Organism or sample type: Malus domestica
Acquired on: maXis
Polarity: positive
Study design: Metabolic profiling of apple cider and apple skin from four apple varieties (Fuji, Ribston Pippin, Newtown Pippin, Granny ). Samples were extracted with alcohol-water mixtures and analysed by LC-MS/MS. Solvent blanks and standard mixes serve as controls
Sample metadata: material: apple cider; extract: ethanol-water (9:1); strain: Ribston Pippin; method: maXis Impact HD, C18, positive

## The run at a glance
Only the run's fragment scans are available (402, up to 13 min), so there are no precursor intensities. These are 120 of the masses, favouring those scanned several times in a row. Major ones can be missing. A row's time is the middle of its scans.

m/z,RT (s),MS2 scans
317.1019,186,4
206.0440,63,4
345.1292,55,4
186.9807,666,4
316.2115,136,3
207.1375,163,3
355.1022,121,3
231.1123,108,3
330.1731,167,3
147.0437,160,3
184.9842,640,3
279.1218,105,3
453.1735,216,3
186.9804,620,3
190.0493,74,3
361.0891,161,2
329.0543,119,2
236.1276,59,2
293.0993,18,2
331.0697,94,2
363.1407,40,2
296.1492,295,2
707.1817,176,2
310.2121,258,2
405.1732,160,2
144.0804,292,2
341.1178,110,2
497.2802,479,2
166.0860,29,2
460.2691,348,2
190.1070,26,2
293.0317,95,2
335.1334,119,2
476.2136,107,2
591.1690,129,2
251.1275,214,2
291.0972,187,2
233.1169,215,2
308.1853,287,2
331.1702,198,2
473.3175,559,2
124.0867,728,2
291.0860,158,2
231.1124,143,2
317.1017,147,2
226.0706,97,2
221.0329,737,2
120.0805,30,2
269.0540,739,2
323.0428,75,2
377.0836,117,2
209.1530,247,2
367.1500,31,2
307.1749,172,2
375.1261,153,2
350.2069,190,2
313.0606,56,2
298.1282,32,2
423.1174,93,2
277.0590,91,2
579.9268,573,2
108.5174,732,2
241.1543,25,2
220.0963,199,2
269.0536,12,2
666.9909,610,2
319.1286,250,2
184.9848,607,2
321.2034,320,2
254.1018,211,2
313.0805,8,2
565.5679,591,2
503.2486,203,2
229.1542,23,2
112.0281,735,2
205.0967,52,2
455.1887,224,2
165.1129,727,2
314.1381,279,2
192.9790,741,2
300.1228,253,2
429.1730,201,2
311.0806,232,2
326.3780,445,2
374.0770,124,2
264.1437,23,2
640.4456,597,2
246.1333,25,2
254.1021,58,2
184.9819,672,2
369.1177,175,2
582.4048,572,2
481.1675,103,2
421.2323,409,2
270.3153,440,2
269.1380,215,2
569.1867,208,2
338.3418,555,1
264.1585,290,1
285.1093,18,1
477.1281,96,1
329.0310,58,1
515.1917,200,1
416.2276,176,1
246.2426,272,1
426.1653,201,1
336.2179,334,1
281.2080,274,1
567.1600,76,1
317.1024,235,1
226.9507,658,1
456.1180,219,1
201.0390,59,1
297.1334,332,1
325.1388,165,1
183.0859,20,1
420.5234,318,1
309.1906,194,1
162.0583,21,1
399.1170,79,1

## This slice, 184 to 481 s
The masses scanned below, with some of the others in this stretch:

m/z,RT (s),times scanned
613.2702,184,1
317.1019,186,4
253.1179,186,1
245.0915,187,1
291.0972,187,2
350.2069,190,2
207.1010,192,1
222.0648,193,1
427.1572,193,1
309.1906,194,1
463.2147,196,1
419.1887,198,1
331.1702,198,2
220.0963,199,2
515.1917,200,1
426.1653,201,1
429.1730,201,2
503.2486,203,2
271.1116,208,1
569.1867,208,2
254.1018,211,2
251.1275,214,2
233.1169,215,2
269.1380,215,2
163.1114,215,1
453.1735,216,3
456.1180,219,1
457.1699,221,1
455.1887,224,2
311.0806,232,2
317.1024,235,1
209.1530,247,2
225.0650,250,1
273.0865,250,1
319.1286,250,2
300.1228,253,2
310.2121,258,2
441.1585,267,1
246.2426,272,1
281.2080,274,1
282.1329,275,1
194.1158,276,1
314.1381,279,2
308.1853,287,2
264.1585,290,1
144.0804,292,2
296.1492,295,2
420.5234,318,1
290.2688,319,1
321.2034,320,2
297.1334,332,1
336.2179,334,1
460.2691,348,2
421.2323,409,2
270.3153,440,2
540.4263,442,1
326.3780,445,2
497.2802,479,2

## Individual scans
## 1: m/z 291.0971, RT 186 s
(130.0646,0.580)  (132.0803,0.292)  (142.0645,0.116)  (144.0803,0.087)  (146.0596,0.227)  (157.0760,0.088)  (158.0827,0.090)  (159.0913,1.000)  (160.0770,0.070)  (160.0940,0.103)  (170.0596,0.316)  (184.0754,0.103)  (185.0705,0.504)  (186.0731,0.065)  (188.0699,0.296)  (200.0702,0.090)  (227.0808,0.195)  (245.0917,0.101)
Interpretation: [M+H]+ of C14H14N2O5; best candidate, uncertain: Malonyltryptophan, O=C(O)CC(=O)NC(Cc1c[nH]c2ccccc12)C(=O)O. (p = 0.67). Likely class: Carboxylic acids and derivatives.
Peak formulas, by exact mass:
  130.0646 = C9H8N+ loss of C5H7NO5
  132.0803 = C9H10N+ loss of C5H5NO5
  142.0645 = C10H8N+ loss of C4H7NO5
  144.0803 = C10H10N+ loss of C4H5NO5
  146.0596 = C9H8NO+ loss of C5H7NO4
  157.0760 = C10H9N2+ loss of C4H6O5
  159.0913 = C10H11N2+ loss of C4H4O5
  170.0596 = C11H8NO+ loss of C3H7NO4
  184.0754 = C12H10NO+ loss of C2H5NO4
  185.0705 = C11H9N2O+ loss of C3H6O4
  188.0699 = C11H10NO2+ loss of C3H5NO3
  200.0702 = C12H10NO2+ loss of C2H5NO3
  227.0808 = C13H11N2O2+ loss of CH2O2 + H2O
  245.0917 = C13H13N2O3+ loss of CH2O2
Ranked candidates for C14H14N2O5 [M+H]+:
  Malonyltryptophan, O=C(O)CC(=O)NC(Cc1c[nH]c2ccccc12)C(=O)O: 0.67
  none of these: 0.33

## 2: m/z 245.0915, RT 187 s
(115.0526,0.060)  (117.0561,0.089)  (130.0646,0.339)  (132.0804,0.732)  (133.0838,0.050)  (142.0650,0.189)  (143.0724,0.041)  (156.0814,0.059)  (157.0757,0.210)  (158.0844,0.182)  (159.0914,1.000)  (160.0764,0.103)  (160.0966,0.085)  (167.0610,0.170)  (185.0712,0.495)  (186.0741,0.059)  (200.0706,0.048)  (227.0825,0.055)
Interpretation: Ion C13H13N2O3+, likely [M+H]+ of C13H12N2O3; structure open. (p = 0.70). Likely class: Indoles and derivatives.
Peak formulas, by exact mass:
  130.0646 = C9H8N+ loss of C4H5NO3
  132.0804 = C9H10N+ loss of C4H3NO3
  142.0650 = C10H8N+ loss of C3H5NO3
  156.0814 = C11H10N+ loss of C2H3NO3
  157.0757 = C10H9N2+ loss of C3H4O3
  158.0844 = C10H10N2+•
  159.0914 = C10H11N2+ loss of C3H2O3
  167.0610 = C11H7N2+ loss of C2H6O3
  185.0712 = C11H9N2O+ loss of C2H4O2
  200.0706 = C12H10NO2+ loss of CH3NO
Ranked candidates for C13H12N2O3 [M+H]+:
  O=C(O)CC(=O)NC=Cc1c[nH]c2ccccc12 (in silico): 0.05
  4-(1H-indol-3-yl)-2-oxopyrrolidine-3-carboxylic acid, O=C(O)C1C(=O)NCC1c1c[nH]c2ccccc12: 0.05
  none of these: 0.90

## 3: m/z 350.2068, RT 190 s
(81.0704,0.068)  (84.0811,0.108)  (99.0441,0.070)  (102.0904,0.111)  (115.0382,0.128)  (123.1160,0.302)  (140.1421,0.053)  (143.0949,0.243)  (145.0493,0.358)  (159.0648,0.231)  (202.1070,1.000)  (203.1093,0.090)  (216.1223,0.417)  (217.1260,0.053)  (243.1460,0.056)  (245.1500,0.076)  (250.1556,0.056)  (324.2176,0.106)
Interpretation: Ion C18H28N3O4+, likely [M+H]+ of C18H27N3O4; structure open. This scan alone may not settle the call. (p = 0.77).
Peak formulas, by exact mass:
  81.0704 = C6H9+
  84.0811 = C5H10N+
  99.0441 = C5H7O2+
  102.0904 = C5H12NO+
  115.0382 = C5H7O3+
  123.1160 = C9H15+
  140.1421 = C9H18N+
  145.0493 = C6H9O4+
  159.0648 = C7H11O4+ loss of C11H17N3
  202.1070 = C9H16NO4+ loss of C9H12N2
  216.1223 = C10H18NO4+ loss of C8H10N2
  245.1500 = C11H21N2O4+ loss of C7H7N

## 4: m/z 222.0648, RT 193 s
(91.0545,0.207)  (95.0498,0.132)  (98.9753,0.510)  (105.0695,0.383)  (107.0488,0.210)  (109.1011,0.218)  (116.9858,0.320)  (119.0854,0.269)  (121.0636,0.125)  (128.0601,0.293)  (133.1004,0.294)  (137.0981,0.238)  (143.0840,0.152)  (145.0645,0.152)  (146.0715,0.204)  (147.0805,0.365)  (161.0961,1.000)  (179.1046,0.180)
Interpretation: Low-mass fragments fit 91.0545 C7H7+.

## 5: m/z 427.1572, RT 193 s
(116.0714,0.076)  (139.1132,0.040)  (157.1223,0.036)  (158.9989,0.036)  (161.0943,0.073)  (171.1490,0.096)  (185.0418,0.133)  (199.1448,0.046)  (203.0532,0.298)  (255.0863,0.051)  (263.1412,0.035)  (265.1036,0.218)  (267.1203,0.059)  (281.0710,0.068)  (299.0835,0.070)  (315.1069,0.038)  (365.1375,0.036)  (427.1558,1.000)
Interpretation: Best ion formula, uncertain: C18H28NaO10+. (p = 0.76).
Peak formulas, by exact mass:
  157.1223 = C9H17O2+
  161.0943 = C9H14NaO+
  185.0418 = C6H10NaO5+
  203.0532 = C6H12NaO6+
  255.0863 = C12H15O6+ loss of C6H13NaO4
  265.1036 = C12H18NaO5+ loss of C6H10O5
  267.1203 = C12H20NaO5+ loss of C6H8O5
  315.1069 = C14H19O8+ loss of C4H9NaO2
  427.1558 = C18H28NaO10+ precursor

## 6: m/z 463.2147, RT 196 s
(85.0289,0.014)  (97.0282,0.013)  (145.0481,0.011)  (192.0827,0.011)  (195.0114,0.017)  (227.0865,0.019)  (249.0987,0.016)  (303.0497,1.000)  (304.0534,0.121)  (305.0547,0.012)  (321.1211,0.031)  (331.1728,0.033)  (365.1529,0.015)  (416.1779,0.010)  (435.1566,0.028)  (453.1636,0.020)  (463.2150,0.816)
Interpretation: Ion formula C19H36NaO11+; adduct and structure open. This scan alone may not settle the call. Much of the strong signal is not assigned to this ion.

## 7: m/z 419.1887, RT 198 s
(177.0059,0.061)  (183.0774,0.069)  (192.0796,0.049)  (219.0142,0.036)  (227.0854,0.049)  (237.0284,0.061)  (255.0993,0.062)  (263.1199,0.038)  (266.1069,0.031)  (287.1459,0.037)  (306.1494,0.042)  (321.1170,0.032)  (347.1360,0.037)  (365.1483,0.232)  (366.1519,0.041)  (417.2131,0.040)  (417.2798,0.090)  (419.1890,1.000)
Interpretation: Precursor loses C5H8O4 to 287.1459.

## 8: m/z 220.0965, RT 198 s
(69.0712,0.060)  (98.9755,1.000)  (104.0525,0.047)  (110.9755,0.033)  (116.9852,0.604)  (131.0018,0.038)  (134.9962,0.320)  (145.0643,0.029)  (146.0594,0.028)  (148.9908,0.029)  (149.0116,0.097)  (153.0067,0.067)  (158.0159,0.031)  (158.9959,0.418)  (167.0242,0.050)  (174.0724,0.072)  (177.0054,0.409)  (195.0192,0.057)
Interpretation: Probably not a sample metabolite as such: calcium adduct ion, CaC6H18N3O3+. (p = 0.66)

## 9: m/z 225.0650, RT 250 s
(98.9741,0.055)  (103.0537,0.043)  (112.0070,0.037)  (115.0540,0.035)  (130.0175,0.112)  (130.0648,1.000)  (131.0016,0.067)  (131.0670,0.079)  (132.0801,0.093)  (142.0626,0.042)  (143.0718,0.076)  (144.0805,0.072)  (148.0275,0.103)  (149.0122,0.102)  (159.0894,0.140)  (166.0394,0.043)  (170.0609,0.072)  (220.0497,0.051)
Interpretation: Low-mass fragments fit 144.0805 C10H10N+, 130.0648 C9H8N+. Tentative formulas, best first: C13H9N2O2+, score 0.29.

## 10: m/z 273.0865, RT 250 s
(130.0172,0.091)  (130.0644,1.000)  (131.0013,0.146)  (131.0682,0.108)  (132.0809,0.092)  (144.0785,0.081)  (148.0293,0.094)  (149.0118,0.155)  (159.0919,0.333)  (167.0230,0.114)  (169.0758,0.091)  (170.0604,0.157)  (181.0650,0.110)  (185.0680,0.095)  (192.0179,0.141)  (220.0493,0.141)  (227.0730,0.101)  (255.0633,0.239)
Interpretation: Low-mass fragments fit 132.0809 C9H10N+, 130.0644 C9H8N+.

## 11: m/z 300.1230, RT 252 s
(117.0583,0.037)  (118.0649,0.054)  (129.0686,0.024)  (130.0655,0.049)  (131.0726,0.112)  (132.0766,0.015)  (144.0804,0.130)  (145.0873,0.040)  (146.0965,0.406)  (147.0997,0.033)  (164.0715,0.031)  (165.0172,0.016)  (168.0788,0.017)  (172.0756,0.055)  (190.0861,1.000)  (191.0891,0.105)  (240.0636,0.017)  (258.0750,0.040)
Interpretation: Ion C17H18NO4+, likely [M+H]+ of C17H17NO4; structure open. (p = 0.73).
Peak formulas, by exact mass:
  118.0649 = C8H8N+ loss of C9H10O4
  130.0655 = C9H8N+ loss of C8H10O4
  131.0726 = C9H9N+•
  144.0804 = C10H10N+ loss of C7H8O4
  146.0965 = C10H12N+ loss of C7H6O4
  172.0756 = C11H10NO+ loss of C6H8O3
  190.0861 = C11H12NO2+ loss of C6H6O2
  258.0750 = C14H12NO4+ loss of C3H6

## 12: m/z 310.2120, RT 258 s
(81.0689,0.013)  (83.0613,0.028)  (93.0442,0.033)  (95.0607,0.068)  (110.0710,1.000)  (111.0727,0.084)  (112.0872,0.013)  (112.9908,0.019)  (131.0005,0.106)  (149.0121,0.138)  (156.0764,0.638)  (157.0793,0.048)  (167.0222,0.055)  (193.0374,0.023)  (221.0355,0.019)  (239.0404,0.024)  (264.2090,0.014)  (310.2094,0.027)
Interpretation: [M+H]+ of C16H27N3O3; best candidate, uncertain: C10:0 N-Acyl Histidine, CCCCCCCCCC(=O)NC(Cc1cnc[nH]1)C(=O)O. (p = 0.59). Likely class: Carboxylic acids and derivatives.
Peak formulas, by exact mass:
  95.0607 = C5H7N2+
  110.0710 = C5H8N3+
  156.0764 = C6H10N3O2+ loss of C10H18O
  310.2094 = C16H28N3O3+ precursor
Ranked candidates for C16H27N3O3 [M+H]+:
  C10:0 N-Acyl Histidine, CCCCCCCCCC(=O)NC(Cc1cnc[nH]1)C(=O)O: 0.59
  none of these: 0.41

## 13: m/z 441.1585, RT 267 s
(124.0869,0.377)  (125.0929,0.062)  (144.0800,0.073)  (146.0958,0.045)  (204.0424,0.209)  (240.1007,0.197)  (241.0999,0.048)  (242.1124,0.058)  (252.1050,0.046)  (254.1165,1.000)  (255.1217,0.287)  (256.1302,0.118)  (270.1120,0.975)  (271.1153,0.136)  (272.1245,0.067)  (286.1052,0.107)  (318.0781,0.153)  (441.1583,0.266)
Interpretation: Ion C22H25N4O4S+, likely [M+H]+ of C22H24N4O4S; structure open. (p = 0.72).
Peak formulas, by exact mass:
  124.0869 = C6H10N3+
  144.0800 = C10H10N+
  146.0958 = C10H12N+
  242.1124 = C10H16N3O4+ loss of C12H9NS
  252.1050 = C13H18NO2S+ loss of C9H7N3O2
  256.1302 = C14H16N4O+•
  270.1120 = C16H16NO3+ loss of C6H9N3OS
  318.0781 = C16H16NO4S+ loss of C6H9N3
  441.1583 = C22H25N4O4S+ precursor

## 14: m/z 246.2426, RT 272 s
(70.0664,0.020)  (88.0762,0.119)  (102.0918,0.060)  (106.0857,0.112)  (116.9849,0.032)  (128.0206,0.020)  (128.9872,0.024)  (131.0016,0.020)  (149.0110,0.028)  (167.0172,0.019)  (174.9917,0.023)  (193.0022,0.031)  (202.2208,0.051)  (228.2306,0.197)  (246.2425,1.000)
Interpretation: Ion formula C14H32NO2+; adduct and structure open. This scan alone may not settle the call. (p = 0.98).
Peak formulas, by exact mass:
  88.0762 = C4H10NO+ loss of C10H22O
  102.0918 = C5H12NO+ loss of C9H20O
  106.0857 = C4H12NO2+ loss of C10H20
  228.2306 = C14H30NO+ loss of H2O
  246.2425 = C14H32NO2+ precursor

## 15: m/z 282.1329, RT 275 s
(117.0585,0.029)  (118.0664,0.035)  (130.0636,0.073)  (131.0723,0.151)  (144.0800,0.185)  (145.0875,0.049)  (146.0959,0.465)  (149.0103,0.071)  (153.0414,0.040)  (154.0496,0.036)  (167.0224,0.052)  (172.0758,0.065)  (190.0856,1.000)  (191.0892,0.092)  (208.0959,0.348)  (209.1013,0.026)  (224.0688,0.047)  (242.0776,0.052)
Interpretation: Ion C14H20NO5+, likely [M+H]+ of C14H19NO5; structure open. This scan alone may not settle the call. (p = 0.77).
Peak formulas, by exact mass:
  131.0723 = C9H9N+•
  144.0800 = C10H10N+ loss of C4H10O5
  146.0959 = C10H12N+ loss of C4H8O5
  172.0758 = C11H10NO+
  190.0856 = C11H12NO2+ loss of C3H8O3
  208.0959 = C11H14NO3+ loss of C3H6O2

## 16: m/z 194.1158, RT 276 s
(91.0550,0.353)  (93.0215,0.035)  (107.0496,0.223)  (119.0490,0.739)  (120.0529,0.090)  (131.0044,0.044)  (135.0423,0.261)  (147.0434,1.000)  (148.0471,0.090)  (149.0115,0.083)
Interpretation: Precursor loses C3H9N to 135.0423.

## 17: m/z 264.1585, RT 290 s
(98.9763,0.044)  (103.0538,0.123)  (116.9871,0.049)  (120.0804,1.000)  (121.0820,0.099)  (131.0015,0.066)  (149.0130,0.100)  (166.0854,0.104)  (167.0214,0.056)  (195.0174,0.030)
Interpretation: Tentative formulas, best first: C15H22NO3+, score 0.59. The first would be C15H21NO3 as [M+H]+. If C15H22NO3+: peaks explained: 166.0854 C9H12NO2+, 120.0804 C8H10N+, 103.0538 C8H7+. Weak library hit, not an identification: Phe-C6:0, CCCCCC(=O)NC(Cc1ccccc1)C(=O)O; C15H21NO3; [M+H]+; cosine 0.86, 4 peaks.

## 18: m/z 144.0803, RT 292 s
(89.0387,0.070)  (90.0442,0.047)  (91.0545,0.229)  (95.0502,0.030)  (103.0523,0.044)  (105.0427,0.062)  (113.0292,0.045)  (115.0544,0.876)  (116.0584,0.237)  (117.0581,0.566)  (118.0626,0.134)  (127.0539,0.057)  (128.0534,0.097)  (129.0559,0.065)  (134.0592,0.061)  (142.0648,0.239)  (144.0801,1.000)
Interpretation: Best ion formula, uncertain: C10H10N+. This scan alone may not settle the call.

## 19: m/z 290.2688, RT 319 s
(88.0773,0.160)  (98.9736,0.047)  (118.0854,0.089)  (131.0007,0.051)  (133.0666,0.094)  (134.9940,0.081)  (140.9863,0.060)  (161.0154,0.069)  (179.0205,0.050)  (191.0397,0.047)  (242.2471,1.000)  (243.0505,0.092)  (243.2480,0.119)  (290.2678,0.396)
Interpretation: Best ion formula, uncertain: C16H36NO3+. This scan alone may not settle the call. (p = 0.77).
Peak formulas, by exact mass:
  118.0854 = C5H12NO2+ loss of C11H24O
  242.2471 = C15H32NO+ loss of CH4O2
  290.2678 = C16H36NO3+ precursor

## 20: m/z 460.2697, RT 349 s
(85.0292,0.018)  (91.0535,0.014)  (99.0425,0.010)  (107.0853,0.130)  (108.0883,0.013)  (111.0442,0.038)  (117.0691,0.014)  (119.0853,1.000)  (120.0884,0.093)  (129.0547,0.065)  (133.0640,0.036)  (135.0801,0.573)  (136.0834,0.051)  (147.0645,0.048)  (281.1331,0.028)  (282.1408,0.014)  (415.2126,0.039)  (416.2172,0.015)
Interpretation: Low-mass fragments fit 129.0547 C6H9O3+, 119.0853 C9H11+, 107.0853 C8H11+. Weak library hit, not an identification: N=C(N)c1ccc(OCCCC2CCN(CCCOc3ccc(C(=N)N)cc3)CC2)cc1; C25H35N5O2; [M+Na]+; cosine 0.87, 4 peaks.

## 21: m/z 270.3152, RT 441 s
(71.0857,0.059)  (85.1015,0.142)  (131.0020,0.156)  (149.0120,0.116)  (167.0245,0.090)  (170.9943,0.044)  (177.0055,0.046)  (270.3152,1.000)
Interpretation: Ion formula C18H40N+; adduct and structure open.

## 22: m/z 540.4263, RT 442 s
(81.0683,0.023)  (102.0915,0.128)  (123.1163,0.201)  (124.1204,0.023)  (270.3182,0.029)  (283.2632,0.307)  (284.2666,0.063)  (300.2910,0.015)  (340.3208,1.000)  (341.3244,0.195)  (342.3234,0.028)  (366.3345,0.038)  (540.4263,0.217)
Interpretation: Ion C31H58NO6+, likely [M+H]+ of C31H57NO6; structure open. (p = 0.81). Likely class: Fatty Acyls.
Peak formulas, by exact mass:
  102.0915 = C5H12NO+
  123.1163 = C9H15+
  283.2632 = C18H35O2+
  340.3208 = C21H42NO2+
  540.4263 = C31H58NO6+ precursor
Ranked candidates for C31H57NO6 [M+H]+:
  CCCCCCCCCCCCCCCC(=O)OCCN1C(C)(C)CC(OC(=O)CCC(=O)O)CC1(C)C (in silico): 0.23
  none of these: 0.77

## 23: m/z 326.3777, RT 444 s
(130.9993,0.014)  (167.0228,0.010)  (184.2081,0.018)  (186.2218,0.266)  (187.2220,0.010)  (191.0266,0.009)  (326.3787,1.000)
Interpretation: Ion formula C22H48N+; adduct and structure open. (p = 0.98). Likely class: Organonitrogen compounds. This scan alone may not settle the call.
Peak formulas, by exact mass:
  186.2218 = C12H28N+ loss of C10H20
  326.3787 = C22H48N+ precursor

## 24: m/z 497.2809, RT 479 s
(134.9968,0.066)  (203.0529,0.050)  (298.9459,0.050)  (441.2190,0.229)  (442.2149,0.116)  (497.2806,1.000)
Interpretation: Best ion formula, uncertain: C32H37N2O3+. This scan alone may not settle the call.

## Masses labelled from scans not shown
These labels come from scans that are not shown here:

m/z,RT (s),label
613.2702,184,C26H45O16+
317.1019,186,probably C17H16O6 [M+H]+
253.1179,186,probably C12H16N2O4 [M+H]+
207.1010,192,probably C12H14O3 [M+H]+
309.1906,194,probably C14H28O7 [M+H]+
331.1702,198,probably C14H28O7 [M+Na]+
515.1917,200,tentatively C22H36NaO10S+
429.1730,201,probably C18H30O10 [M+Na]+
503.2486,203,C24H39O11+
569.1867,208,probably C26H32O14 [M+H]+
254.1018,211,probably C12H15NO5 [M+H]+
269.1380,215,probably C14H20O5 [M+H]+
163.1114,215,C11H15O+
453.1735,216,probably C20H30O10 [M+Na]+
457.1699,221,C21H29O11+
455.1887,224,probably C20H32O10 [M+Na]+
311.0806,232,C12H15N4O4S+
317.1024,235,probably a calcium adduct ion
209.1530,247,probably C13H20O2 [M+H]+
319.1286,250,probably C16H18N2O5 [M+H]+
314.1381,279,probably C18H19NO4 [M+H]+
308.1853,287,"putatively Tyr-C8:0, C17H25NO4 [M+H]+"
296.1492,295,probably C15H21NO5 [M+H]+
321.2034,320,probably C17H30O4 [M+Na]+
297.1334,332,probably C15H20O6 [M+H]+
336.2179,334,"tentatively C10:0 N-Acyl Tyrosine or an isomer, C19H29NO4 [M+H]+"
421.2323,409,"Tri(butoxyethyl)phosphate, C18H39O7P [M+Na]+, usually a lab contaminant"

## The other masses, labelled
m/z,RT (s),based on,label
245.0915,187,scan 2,probably C13H12N2O3 [M+H]+
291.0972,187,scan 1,"tentatively Malonyltryptophan, C14H14N2O5 [M+H]+"
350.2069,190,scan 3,probably C18H27N3O4 [M+H]+
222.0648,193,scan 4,no label
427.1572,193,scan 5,tentatively C18H28NaO10+
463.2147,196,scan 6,probably C19H36NaO11+ (the spectrum may be mixed)
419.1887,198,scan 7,no label
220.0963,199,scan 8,probably a calcium adduct ion
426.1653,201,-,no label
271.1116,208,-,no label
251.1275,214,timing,probably [M+H-H2O]+ of the molecule that gives 269.1380 (C14H20O5)
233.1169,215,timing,probably [M+H-2H2O]+ of the molecule that gives 269.1380 (C14H20O5)
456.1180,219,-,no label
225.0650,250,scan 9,no label
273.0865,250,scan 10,no label
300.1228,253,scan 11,probably C17H17NO4 [M+H]+
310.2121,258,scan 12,"tentatively C10:0 N-Acyl Histidine, C16H27N3O3 [M+H]+"
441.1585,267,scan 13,probably C22H24N4O4S [M+H]+
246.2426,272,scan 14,probably C14H32NO2+
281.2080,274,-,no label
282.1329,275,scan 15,probably C14H19NO5 [M+H]+
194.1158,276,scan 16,no label
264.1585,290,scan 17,no label
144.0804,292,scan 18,tentatively C10H10N+
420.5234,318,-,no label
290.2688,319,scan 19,tentatively C16H36NO3+
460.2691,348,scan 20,no label
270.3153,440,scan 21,probably C18H40N+
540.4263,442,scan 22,probably C31H57NO6 [M+H]+
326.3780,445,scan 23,probably C22H48N+
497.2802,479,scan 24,tentatively C32H37N2O3+

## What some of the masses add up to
- At 215 s, 3 masses probably come from one molecule, C14H20O5: 269.1380 [M+H]+, 251.1275 [M+H-H2O]+ and 233.1169 [M+H-2H2O]+.